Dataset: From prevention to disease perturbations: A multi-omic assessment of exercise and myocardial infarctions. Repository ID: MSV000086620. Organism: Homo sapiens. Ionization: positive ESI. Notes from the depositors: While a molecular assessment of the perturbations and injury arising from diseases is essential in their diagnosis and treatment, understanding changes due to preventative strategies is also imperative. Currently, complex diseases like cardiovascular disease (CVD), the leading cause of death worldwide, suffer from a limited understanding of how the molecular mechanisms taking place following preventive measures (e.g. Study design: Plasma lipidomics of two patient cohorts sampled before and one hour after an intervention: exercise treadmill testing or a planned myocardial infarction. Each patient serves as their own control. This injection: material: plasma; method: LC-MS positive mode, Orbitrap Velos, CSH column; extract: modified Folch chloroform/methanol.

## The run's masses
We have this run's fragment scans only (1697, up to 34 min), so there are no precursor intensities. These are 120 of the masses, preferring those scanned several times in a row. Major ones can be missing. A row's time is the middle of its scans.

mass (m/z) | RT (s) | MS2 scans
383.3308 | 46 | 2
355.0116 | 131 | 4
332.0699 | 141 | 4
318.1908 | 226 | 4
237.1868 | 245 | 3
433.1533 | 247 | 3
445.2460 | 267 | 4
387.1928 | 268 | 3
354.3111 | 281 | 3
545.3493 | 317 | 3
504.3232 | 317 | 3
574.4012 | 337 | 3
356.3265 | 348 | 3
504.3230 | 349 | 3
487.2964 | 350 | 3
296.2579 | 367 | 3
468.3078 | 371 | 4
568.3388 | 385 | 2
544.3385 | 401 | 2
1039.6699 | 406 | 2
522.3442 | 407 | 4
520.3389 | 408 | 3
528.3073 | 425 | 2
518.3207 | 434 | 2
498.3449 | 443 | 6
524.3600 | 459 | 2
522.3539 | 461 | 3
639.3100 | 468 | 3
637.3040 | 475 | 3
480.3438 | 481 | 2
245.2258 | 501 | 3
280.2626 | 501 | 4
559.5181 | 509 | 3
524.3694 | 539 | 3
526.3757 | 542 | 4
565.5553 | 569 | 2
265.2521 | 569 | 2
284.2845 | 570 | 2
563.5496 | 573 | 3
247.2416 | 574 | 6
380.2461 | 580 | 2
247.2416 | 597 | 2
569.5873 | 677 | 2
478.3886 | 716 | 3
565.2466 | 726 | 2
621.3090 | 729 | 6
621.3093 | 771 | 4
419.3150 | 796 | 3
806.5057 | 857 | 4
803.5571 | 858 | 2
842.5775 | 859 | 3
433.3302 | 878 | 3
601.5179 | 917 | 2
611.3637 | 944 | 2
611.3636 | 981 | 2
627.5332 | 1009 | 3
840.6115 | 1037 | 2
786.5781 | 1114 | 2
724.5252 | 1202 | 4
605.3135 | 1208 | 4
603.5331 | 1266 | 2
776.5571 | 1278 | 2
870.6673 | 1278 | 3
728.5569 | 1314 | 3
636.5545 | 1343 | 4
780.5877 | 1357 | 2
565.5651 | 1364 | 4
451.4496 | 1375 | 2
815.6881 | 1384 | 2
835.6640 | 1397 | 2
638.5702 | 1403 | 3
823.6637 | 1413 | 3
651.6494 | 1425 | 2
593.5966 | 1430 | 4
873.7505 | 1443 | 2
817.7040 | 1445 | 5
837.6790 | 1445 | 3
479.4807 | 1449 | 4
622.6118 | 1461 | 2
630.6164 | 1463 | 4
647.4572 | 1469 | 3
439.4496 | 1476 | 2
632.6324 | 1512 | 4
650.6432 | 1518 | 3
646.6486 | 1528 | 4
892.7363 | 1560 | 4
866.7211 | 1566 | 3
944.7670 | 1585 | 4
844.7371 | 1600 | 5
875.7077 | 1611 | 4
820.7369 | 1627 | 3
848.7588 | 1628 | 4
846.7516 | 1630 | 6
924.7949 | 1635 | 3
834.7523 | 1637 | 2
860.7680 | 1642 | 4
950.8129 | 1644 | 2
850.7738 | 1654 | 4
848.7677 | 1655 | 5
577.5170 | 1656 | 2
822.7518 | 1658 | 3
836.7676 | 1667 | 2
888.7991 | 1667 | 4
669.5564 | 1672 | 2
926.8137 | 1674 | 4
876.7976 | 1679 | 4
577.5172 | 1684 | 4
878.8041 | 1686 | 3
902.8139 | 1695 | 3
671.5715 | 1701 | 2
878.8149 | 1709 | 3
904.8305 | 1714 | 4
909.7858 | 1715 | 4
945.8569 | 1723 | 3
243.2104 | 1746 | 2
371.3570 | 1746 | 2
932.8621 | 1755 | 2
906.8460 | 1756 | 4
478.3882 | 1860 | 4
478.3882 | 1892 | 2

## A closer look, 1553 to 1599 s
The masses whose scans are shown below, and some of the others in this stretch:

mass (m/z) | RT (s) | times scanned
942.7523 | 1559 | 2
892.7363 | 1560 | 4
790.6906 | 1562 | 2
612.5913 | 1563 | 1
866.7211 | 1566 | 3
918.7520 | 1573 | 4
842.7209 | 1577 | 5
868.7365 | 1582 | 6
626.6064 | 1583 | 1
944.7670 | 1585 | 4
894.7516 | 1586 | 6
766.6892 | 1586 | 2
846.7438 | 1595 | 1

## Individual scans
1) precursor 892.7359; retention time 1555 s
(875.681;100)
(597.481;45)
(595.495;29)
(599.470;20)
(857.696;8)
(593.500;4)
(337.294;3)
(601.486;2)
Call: Best ion formula, uncertain: C57H98NO6+. Much of the strong signal is not assigned to this ion.

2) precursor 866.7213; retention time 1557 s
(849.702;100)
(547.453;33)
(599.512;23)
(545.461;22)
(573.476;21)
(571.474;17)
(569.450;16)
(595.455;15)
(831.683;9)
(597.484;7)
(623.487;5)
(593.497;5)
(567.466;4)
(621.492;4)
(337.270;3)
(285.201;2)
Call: Composition C55H96NO6+; not identified further.

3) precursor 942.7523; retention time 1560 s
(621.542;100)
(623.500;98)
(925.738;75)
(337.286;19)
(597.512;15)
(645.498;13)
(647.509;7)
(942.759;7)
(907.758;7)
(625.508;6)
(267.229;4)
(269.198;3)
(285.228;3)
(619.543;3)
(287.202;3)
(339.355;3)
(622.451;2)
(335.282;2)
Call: Best ion formula, uncertain: C61H100NO6+. A better scan would help confirm this.

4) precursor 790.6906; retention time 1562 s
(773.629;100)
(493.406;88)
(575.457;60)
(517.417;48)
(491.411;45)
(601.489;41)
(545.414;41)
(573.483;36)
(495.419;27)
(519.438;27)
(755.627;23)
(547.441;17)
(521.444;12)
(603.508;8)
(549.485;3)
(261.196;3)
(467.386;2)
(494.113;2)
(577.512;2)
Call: Composition C49H92NO6+; not identified further. Much of the strong signal is not assigned to this ion.

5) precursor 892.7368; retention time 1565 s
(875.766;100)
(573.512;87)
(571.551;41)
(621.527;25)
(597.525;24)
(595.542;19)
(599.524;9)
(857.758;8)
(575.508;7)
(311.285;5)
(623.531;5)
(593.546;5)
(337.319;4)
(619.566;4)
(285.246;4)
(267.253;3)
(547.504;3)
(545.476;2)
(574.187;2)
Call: Best ion formula, uncertain: C57H98NO6+. A better scan would help confirm this.
Fragment ions: 619.566 = C40H75O4+; 599.524 = C36H71O6+; 597.525 = C40H69O3+; 573.512 = C37H67NO3+•

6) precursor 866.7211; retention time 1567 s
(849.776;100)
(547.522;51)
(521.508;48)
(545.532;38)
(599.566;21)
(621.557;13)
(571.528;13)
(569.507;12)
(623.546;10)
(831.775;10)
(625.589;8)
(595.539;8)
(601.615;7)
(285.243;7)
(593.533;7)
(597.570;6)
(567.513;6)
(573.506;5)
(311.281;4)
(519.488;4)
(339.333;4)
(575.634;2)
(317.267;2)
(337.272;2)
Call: Best ion formula, uncertain: C55H96NO6+.

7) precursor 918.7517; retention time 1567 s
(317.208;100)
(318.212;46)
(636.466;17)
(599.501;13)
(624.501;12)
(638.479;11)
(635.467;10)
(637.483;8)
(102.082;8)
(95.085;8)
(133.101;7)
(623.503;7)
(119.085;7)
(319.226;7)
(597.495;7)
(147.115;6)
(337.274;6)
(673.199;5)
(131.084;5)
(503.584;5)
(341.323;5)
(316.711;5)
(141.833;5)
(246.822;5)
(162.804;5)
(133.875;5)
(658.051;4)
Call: Best ion formula, uncertain: C59H100NO6+.

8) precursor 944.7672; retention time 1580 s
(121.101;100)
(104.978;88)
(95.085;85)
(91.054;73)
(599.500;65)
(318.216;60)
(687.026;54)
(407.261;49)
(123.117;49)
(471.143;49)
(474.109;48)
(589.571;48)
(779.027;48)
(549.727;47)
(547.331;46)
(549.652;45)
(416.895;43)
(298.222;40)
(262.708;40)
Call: Composition C61H102NO6+; not identified further.

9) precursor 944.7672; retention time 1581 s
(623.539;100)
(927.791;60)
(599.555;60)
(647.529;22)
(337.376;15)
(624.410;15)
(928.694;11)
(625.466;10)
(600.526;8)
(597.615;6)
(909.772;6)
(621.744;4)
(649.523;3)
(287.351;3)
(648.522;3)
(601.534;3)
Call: Best ion formula, uncertain: C61H102NO6+.
Fragment ions: 647.529 = C43H69NO3+•; 623.539 = C42H71O3+; 599.555 = C44H71+; 597.615 = C39H81O3+

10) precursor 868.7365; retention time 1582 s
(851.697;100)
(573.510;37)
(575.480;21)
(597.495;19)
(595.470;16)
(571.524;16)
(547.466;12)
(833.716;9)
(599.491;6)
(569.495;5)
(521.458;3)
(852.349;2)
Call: Composition C55H98NO6+; not identified further.

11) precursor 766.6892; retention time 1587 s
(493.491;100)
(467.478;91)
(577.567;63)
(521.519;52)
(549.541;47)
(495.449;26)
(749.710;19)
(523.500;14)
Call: Best ion formula, uncertain: C47H92NO6+.

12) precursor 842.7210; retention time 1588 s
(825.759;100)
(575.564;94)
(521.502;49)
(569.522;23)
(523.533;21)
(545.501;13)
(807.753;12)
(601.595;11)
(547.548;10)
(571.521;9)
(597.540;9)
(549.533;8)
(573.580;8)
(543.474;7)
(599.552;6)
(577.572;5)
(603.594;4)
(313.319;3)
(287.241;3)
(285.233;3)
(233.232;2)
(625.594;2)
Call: Best ion formula, uncertain: C53H96NO6+. A better scan would help confirm this.

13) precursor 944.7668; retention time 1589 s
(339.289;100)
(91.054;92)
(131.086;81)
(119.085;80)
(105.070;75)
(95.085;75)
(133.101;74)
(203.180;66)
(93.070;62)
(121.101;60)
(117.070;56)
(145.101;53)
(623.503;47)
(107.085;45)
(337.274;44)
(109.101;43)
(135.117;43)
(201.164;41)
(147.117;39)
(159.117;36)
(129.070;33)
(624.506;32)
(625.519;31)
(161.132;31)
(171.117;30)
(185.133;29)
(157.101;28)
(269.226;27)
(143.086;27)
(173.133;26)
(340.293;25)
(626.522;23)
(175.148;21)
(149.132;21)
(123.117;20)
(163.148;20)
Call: C61H102NO6+; most likely C61H98O6 as [M+NH4]+. No structure assigned. Class: Glycerolipids.
Fragment ions: 625.519 = C41H69O4+; 623.503 = C41H67O4+; 339.289 = C21H39O3+; 337.274 = C21H37O3+; 269.226 = C20H29+; 203.180 = C15H23+; 201.164 = C15H21+; 185.133 = C14H17+; 175.148 = C13H19+; 173.133 = C13H17+; 171.117 = C13H15+; 163.148 = C12H19+; 161.132 = C12H17+; 159.117 = C12H15+; 157.101 = C12H13+; 149.132 = C11H17+; 147.117 = C11H15+; 145.101 = C11H13+; 143.086 = C11H11+; 135.117 = C10H15+; 133.101 = C10H13+; 131.086 = C10H11+; 129.070 = C10H9+; 123.117 = C9H15+; 121.101 = C9H13+; 119.085 = C9H11+; 117.070 = C9H9+; 109.101 = C8H13+; 107.085 = C8H11+; 105.070 = C8H9+; 95.085 = C7H11+; 93.070 = C7H9+; 91.054 = C7H7+

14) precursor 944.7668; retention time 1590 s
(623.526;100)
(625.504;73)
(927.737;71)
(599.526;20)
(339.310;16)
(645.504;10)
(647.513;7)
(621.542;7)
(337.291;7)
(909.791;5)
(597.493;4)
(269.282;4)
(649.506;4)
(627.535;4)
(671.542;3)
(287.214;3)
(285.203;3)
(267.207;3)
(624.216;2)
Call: Best ion formula, uncertain: C61H102NO6+.
Fragment ions: 625.504 = C40H67NO4+•; 623.526 = C38H71O6+; 599.526 = C36H71O6+

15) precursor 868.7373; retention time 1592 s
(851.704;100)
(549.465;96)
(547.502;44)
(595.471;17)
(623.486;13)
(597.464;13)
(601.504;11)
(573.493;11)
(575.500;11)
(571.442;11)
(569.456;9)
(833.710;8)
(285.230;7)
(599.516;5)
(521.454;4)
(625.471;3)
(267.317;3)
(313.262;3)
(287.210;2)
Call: Composition C55H98NO6+; not identified further.

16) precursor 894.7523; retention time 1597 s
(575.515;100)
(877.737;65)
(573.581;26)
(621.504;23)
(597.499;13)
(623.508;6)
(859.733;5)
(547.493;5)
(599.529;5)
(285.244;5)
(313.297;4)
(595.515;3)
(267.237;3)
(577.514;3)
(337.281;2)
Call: Composition C57H100NO6+; not identified further. A better scan would help confirm this.

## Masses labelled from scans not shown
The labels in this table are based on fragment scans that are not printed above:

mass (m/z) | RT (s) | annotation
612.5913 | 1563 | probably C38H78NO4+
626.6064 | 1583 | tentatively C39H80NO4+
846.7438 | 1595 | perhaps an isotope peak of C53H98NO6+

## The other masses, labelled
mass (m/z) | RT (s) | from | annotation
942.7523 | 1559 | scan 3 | tentatively C61H100NO6+
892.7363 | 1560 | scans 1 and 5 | tentatively C57H98NO6+ (the spectrum may be mixed)
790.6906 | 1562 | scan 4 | probably C49H92NO6+ (the spectrum may be mixed)
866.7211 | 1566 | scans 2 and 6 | probably C55H96NO6+
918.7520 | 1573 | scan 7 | tentatively C59H100NO6+
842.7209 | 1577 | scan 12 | tentatively C53H96NO6+
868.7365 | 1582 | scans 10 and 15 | probably C55H98NO6+
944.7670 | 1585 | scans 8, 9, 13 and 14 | probably C61H98O6 [M+NH4]+
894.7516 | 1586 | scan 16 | probably C57H100NO6+
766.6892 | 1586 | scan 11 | tentatively C47H92NO6+